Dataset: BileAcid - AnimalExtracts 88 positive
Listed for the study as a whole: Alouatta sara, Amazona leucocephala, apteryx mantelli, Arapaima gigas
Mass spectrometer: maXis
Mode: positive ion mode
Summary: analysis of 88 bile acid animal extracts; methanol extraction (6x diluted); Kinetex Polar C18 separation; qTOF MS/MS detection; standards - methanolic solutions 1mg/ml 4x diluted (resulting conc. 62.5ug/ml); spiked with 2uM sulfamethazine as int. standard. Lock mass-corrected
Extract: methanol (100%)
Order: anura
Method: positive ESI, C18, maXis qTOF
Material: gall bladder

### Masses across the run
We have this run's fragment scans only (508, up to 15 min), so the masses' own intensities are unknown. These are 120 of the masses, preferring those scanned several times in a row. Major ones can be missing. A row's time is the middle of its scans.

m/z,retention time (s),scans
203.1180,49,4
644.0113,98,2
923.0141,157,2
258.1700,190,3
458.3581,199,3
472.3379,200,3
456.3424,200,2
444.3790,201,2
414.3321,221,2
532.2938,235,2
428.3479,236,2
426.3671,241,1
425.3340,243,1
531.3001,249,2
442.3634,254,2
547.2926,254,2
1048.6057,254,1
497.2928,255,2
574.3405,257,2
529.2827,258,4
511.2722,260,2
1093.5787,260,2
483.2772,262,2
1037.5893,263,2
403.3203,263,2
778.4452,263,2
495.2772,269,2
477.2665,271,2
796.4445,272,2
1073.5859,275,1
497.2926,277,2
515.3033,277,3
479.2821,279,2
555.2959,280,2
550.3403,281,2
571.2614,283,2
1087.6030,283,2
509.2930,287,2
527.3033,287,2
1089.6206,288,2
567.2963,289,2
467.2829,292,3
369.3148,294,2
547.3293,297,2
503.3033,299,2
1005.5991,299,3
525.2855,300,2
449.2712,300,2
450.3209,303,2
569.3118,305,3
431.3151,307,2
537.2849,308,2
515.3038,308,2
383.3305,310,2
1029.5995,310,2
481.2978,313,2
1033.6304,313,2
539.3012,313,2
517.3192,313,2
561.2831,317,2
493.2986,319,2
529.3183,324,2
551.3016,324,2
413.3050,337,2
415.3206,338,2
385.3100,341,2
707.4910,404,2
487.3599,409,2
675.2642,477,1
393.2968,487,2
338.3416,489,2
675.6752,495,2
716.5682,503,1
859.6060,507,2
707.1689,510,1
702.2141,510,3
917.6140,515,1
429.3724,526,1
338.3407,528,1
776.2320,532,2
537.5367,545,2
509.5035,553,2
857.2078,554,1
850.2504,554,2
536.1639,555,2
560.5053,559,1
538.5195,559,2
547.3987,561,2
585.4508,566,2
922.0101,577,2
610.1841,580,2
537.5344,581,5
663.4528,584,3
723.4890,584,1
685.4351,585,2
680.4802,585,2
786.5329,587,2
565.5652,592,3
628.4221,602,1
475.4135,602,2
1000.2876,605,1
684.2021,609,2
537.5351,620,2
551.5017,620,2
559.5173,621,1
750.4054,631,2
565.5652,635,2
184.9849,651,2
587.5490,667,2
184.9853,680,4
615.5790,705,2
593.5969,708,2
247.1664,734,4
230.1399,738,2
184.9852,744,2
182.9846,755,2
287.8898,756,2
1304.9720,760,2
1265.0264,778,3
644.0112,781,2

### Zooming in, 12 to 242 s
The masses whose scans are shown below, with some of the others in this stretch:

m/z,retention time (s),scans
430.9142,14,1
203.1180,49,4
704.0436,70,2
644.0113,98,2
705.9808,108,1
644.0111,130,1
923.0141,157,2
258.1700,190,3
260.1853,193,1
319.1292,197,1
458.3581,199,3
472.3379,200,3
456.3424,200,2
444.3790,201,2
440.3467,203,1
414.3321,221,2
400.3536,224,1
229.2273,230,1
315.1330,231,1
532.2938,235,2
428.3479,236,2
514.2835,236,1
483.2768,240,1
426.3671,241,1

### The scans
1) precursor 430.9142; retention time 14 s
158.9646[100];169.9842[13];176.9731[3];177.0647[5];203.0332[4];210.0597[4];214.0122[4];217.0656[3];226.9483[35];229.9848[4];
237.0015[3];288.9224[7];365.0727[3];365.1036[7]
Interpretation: Reads as salt cluster ion.

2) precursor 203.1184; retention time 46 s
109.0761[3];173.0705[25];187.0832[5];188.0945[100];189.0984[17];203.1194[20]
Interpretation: Likely formula C12H14N2O ([M+H]+, ion C12H15N2O+).
Assigned peaks:
203.1194 C12H15N2O+ (precursor)
188.0945 C11H12N2O+•
173.0705 C10H9N2O+

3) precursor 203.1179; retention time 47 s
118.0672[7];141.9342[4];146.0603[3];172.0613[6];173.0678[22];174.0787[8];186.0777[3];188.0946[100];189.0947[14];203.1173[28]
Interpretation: Likely formula C12H14N2O ([M+H]+, ion C12H15N2O+).
Assigned peaks:
203.1173 C12H15N2O+ (precursor)
188.0946 C11H12N2O+•

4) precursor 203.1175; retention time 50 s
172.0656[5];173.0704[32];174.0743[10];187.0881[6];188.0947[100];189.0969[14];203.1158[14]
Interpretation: Tentative formulas, best first: C12H15N2O+, score 0.74. Top candidate: [M+H]+ of C12H14N2O.

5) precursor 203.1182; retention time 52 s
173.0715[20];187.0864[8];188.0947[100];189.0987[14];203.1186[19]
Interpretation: Likely formula C12H14N2O ([M+H]+, ion C12H15N2O+).
Assigned peaks:
203.1186 C12H15N2O+ (precursor)
188.0947 C11H12N2O+•
187.0864 C11H11N2O+
173.0715 C10H9N2O+

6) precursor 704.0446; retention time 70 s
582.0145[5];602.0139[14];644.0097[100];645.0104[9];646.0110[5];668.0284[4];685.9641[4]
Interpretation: Level 4: C19H21ClF3N3O20 | [M+H]+.
Assigned peaks:
644.0097 C18H18ClF3NO19+

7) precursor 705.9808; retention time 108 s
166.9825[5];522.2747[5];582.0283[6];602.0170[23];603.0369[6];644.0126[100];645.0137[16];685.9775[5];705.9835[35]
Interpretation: No confident match or formula.

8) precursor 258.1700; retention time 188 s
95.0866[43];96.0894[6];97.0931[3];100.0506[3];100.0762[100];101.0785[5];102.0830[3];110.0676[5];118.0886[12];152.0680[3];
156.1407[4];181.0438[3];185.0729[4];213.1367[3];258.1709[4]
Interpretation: Ion formula probably C13H24NO4+.
Assigned peaks:
258.1709 C13H24NO4+ (precursor)
100.0762 C5H10NO+

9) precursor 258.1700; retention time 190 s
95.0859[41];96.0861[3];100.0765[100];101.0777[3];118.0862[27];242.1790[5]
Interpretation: Ion formula probably C13H24NO4+.
Assigned peaks:
118.0862 C5H12NO2+
100.0765 C5H10NO+
95.0859 C7H11+

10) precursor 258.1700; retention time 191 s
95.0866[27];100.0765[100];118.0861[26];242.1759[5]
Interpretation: Ion formula probably C13H24NO4+.
Assigned peaks:
118.0861 C5H12NO2+
100.0765 C5H10NO+

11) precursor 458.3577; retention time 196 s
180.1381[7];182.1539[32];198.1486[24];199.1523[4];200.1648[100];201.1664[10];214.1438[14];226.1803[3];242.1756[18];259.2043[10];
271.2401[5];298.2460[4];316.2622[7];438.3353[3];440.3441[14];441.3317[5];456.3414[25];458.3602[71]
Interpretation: Tentative formulas, best first: C24H48N3O5+, score 0.85. Top candidate: [M+H]+ of C24H47N3O5. Assuming C24H48N3O5+: peaks explained: 441.3317 C24H45N2O5+, 316.2622 C21H34NO+, 242.1756 C13H24NO3+, 214.1438 C11H20NO3+, 200.1648 C11H22NO2+, 198.1486 C11H20NO2+, 182.1539 C11H20NO+, 180.1381 C11H18NO+.

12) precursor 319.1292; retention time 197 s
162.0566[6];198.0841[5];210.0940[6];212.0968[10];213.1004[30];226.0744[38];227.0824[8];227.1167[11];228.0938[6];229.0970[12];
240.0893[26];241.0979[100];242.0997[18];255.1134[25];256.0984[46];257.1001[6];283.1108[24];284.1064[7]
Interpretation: Ion formula probably C16H19N2O5+. This ion alone may not settle the call.

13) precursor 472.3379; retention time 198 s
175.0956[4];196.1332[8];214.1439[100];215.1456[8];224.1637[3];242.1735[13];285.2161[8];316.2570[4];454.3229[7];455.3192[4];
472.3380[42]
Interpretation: Likely formula C24H45N3O6 ([M+H]+, ion C24H46N3O6+).
Assigned peaks:
472.3380 C24H46N3O6+ (precursor)
285.2161 C15H29N2O3+
214.1439 C11H20NO3+
196.1332 C11H18NO2+
175.0956 C8H15O4+

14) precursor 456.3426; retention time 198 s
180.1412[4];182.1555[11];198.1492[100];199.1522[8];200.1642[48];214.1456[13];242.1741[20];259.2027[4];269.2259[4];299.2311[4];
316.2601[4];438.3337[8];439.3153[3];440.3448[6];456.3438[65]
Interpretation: Tentative formulas, best first: C24H46N3O5+, score 0.90. Top candidate: [M+H]+ of C24H45N3O5. Assuming C24H46N3O5+: assigned ions: 242.1741 C13H24NO3+, 200.1642 C11H22NO2+, 198.1492 C11H20NO2+.

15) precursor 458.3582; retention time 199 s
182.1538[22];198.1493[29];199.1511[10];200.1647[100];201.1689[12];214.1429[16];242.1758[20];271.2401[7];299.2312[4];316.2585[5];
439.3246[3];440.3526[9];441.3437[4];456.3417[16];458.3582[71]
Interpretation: Tentative formulas, best first: C24H48N3O5+, score 0.22.

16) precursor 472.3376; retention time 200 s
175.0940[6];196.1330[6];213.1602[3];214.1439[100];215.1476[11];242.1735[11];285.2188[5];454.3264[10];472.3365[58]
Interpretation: Likely formula C24H45N3O6 ([M+H]+, ion C24H46N3O6+).
Assigned peaks:
472.3365 C24H46N3O6+ (precursor)
454.3264 C24H44N3O5+
214.1439 C11H20NO3+
196.1330 C11H18NO2+

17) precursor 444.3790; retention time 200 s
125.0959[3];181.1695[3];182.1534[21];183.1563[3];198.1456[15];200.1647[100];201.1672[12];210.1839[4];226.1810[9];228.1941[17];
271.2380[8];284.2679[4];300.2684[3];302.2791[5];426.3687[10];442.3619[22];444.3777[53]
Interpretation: Tentative formulas, best first: C24H50N3O4+, score 0.92. Top candidate: [M+H]+ of C24H49N3O4. Assuming C24H50N3O4+: assigned ions: 426.3687 C24H48N3O3+, 302.2791 C16H36N3O2+, 271.2380 C15H31N2O2+, 200.1647 C11H22NO2+, 182.1534 C11H20NO+.

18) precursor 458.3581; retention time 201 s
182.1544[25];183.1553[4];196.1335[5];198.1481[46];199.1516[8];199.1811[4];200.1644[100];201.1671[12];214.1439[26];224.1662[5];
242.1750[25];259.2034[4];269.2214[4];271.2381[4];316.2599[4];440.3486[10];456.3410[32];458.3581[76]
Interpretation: Formula C24H47N3O5 ([M+H]+), rings plus double bonds: 3. No structure assigned.
Assigned peaks:
458.3581 C24H48N3O5+ (precursor)
440.3486 C24H46N3O4+
316.2599 C16H34N3O3+
271.2381 C15H31N2O2+
269.2214 C15H29N2O2+
242.1750 C13H24NO3+
214.1439 C11H20NO3+
200.1644 C11H22NO2+
199.1811 C11H23N2O+
198.1481 C11H20NO2+
196.1335 C11H18NO2+
182.1544 C11H20NO+

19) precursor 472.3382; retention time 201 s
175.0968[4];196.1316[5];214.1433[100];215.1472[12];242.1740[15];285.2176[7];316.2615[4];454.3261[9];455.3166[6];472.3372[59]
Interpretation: Likely formula C24H45N3O6 ([M+H]+, ion C24H46N3O6+).
Assigned peaks:
472.3372 C24H46N3O6+ (precursor)
454.3261 C24H44N3O5+
285.2176 C15H29N2O3+
242.1740 C13H24NO3+
214.1433 C11H20NO3+
175.0968 C8H15O4+

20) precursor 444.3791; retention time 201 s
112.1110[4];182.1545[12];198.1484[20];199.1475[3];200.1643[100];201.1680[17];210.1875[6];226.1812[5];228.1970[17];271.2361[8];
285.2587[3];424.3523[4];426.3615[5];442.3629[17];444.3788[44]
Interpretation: Tentative formulas, best first: C24H50N3O4+, score 0.24.

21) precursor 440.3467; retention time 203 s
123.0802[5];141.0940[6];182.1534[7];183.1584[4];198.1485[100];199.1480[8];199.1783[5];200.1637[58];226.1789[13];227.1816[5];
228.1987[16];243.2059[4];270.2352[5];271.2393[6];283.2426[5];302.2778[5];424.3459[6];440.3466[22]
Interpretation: Elutes with scan 18, and together they fit one molecule, C24H47N3O5, as [M+H]+ there and [M+H-H2O]+ here. Without that clue: Tentative formulas, best first: C24H46N3O4+, score 0.49. By mass alone: 123.0802 C8H11O+.

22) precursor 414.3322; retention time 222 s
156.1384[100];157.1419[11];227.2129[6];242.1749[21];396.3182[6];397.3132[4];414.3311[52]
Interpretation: Tentative formulas, best first: C22H44N3O4+, score 0.89. Top candidate: [M+H]+ of C22H43N3O4. Assuming C22H44N3O4+: assigned product ions: 242.1749 C13H24NO3+, 156.1384 C9H18NO+.

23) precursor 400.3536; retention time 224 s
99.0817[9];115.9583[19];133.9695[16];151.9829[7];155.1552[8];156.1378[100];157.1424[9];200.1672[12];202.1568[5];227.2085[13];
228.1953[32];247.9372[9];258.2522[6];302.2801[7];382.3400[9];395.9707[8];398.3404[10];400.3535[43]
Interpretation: Ion formula probably C22H46N3O3+.
Assigned peaks:
400.3535 C22H46N3O3+ (precursor)
302.2801 C16H36N3O2+
228.1953 C13H26NO2+
156.1378 C9H18NO+

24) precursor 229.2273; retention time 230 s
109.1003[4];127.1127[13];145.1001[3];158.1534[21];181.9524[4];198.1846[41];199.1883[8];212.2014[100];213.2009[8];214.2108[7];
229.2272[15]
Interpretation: Likely formula C13H28N2O ([M+H]+, ion C13H29N2O+).
Assigned peaks:
229.2272 C13H29N2O+ (precursor)
212.2014 C13H26NO+
198.1846 C12H24NO+
158.1534 C9H20NO+
109.1003 C8H13+

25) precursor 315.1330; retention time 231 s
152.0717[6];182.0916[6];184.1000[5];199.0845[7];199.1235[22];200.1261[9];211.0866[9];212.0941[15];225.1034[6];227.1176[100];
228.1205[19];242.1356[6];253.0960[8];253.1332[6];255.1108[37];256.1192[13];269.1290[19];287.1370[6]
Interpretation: Likely formula C17H18N2O4 ([M+H]+, ion C17H19N2O4+).
Assigned peaks:
269.1290 C16H17N2O2+
253.1332 C16H17N2O+
253.0960 C15H13N2O2+
227.1176 C14H15N2O+
212.0941 C13H12N2O+•
211.0866 C13H11N2O+
199.1235 C13H15N2+

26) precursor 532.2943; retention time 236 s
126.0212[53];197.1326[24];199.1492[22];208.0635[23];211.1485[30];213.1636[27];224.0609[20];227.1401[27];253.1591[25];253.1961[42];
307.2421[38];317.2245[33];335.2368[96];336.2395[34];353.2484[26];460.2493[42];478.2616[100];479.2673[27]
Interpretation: Likely formula C26H45NO8S ([M+H]+, ion C26H46NO8S+). Class: Steroids and steroid derivatives.
Structure candidates for C26H45NO8S [M+H]+, most likely first:
CC(CC(O)C(=O)NCCS(=O)(=O)O)C1CCC2C3C(O)CC4CC(O)CCC4(C)C3CC(O)C12C, p=0.45
CC(CC(O)C(=O)NCCS(=O)(=O)O)C1CC(O)C2C3C(O)CC4CC(O)CCC4(C)C3CCC12C, p=0.07
something else, p=0.48
Assigned peaks:
478.2616 C26H40NO5S+
460.2493 C26H38NO4S+
335.2368 C24H31O+
307.2421 C23H31+
253.1591 C18H21O+
213.1636 C16H21+
211.1485 C16H19+
208.0635 C7H14NO4S+
197.1326 C15H17+
126.0212 C2H8NO3S+

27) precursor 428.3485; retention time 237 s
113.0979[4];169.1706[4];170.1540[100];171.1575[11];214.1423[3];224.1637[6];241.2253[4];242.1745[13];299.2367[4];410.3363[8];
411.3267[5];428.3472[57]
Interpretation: Tentative formulas, best first: C23H46N3O4+, score 0.85. Top candidate: [M+H]+ of C23H45N3O4. Assuming C23H46N3O4+: assigned ions: 410.3363 C23H44N3O3+, 299.2367 C21H31O+, 242.1745 C13H24NO3+, 224.1637 C13H22NO2+, 170.1540 C10H20NO+.

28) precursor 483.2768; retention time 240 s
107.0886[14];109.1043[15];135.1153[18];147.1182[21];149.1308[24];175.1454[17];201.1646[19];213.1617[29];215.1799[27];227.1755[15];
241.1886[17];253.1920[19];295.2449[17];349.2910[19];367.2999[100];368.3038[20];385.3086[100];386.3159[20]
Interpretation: No annotation.

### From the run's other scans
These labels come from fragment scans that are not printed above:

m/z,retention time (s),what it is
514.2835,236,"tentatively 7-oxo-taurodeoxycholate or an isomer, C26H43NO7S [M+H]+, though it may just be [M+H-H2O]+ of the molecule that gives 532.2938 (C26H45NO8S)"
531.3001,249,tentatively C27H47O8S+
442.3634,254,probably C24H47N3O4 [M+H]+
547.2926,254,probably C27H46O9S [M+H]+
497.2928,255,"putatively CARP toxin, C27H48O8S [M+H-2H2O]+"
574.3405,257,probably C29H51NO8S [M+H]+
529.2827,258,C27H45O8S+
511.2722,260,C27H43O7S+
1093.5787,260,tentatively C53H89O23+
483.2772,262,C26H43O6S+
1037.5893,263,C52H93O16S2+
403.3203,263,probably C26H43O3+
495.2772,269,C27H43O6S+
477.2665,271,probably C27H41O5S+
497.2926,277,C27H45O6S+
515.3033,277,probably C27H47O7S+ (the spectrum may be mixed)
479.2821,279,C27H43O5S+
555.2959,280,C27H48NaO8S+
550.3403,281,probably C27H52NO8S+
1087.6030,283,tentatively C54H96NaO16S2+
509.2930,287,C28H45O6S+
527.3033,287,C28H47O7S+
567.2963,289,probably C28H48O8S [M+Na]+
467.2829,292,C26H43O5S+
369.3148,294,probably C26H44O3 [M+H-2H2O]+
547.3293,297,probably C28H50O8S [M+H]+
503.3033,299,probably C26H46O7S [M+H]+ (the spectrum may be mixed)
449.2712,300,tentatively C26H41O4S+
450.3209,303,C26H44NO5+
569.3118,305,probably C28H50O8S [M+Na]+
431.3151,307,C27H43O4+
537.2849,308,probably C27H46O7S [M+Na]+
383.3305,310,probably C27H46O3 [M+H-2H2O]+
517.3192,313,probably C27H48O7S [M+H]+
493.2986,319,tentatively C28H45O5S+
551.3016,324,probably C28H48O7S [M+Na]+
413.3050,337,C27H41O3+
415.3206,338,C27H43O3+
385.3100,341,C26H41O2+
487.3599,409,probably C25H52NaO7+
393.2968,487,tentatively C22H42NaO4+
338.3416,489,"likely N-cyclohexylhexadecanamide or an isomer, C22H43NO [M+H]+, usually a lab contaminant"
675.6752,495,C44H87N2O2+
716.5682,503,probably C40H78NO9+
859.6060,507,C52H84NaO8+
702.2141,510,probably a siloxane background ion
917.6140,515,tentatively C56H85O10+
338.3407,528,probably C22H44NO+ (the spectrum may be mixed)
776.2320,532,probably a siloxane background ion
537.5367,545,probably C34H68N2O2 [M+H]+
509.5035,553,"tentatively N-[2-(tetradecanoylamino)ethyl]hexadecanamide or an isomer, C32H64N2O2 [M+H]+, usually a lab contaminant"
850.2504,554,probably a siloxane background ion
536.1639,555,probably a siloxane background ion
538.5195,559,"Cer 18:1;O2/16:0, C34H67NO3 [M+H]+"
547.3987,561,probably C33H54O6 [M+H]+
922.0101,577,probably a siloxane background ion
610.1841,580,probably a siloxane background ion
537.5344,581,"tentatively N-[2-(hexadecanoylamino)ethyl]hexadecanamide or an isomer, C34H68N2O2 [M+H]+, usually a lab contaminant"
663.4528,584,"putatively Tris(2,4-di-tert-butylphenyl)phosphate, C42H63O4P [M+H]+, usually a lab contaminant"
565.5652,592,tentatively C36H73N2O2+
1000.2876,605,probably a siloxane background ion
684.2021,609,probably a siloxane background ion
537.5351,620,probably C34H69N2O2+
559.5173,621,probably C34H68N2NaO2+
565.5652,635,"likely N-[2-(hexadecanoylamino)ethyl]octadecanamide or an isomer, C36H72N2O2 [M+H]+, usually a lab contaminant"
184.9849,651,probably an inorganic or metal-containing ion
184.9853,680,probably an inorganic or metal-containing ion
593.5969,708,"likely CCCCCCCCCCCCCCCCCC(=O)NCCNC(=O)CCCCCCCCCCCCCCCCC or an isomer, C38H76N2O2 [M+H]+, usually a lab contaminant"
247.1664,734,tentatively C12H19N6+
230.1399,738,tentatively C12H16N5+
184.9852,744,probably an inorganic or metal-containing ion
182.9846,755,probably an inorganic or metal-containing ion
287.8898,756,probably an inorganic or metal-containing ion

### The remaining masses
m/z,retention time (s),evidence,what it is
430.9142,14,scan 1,probably a salt cluster ion
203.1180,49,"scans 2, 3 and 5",probably C12H14N2O [M+H]+
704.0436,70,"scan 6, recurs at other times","probably C19H21ClF3N3O20 [M+H]+ (perhaps background, or a peak's tail)"
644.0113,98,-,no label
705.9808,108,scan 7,no label
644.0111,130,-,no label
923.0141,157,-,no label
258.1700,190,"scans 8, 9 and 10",tentatively C13H24NO4+
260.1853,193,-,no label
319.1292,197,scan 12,tentatively C16H19N2O5+
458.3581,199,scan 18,probably C24H47N3O5 [M+H]+
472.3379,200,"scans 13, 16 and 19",probably C24H45N3O6 [M+H]+
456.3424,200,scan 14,no label
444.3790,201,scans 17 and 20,no label
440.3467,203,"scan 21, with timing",probably [M+H-H2O]+ of the molecule that gives 458.3581 (C24H47N3O5)
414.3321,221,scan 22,no label
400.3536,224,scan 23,tentatively C22H46N3O3+
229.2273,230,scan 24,probably C13H28N2O [M+H]+
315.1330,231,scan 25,probably C17H18N2O4 [M+H]+
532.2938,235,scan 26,probably C26H45NO8S [M+H]+
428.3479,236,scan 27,no label
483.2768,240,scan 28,no label
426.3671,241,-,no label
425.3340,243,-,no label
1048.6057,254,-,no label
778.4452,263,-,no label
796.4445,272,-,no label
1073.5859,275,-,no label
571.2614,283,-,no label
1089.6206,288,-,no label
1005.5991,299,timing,probably [2M+H]+ of the molecule that gives 503.3033 (C26H46O7S)
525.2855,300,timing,probably [M+Na]+ of the molecule that gives 503.3033 (C26H46O7S)
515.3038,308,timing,probably [M+H]+ of the molecule that gives 537.2849 (C27H46O7S)
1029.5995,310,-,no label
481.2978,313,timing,probably [M+H-2H2O]+ of the molecule that gives 517.3192 (C27H48O7S)
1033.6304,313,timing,probably [2M+H]+ of the molecule that gives 517.3192 (C27H48O7S)
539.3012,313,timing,probably [M+Na]+ of the molecule that gives 517.3192 (C27H48O7S)
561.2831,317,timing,probably [M+2Na-H]+ of the molecule that gives 517.3192 (C27H48O7S)
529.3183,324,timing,probably [M+H]+ of the molecule that gives 551.3016 (C28H48O7S)
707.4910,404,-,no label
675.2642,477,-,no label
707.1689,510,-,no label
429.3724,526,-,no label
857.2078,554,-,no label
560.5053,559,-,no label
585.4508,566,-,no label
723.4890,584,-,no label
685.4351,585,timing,"probably [M+Na]+ of the molecule that gives 663.4528 (putatively Tris(2,4-di-tert-butylphenyl)phosphate), usually a lab contaminant"
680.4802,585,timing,"probably [M+NH4]+ of the molecule that gives 663.4528 (putatively Tris(2,4-di-tert-butylphenyl)phosphate), usually a lab contaminant"
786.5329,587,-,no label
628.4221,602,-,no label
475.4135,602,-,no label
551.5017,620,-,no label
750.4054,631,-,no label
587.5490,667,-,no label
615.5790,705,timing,"probably [M+Na]+ of the molecule that gives 593.5969 (C38H76N2O2), usually a lab contaminant"
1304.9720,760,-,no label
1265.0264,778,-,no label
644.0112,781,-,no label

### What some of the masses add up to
- At 199 s, 2 masses probably come from one molecule, C24H47N3O5: 458.3581 [M+H]+ and 440.3467 [M+H-H2O]+.
- At 299 s, 3 masses probably come from one molecule, C26H46O7S: 503.3033 [M+H]+, 525.2855 [M+Na]+ and 1005.5991 [2M+H]+.
- At 308 s, 2 masses probably come from one molecule, C27H46O7S: 537.2849 [M+Na]+ and 515.3038 [M+H]+.
- At 313 s, 5 masses probably come from one molecule, C27H48O7S: 517.3192 [M+H]+, 539.3012 [M+Na]+, 481.2978 [M+H-2H2O]+, 561.2831 [M+2Na-H]+ and 1033.6304 [2M+H]+.
- At 324 s, 2 masses probably come from one molecule, C28H48O7S: 551.3016 [M+Na]+ and 529.3183 [M+H]+.
- At 584 s, 3 masses probably come from one molecule, putatively Tris(2,4-di-tert-butylphenyl)phosphate (C42H63O4P), usually a lab contaminant: 663.4528 [M+H]+, 685.4351 [M+Na]+ and 680.4802 [M+NH4]+.
- At 708 s, 2 masses probably come from one molecule, likely CCCCCCCCCCCCCCCCCC(=O)NCCNC(=O)CCCCCCCCCCCCCCCCC or an isomer (C38H76N2O2), usually a lab contaminant: 593.5969 [M+H]+ and 615.5790 [M+Na]+.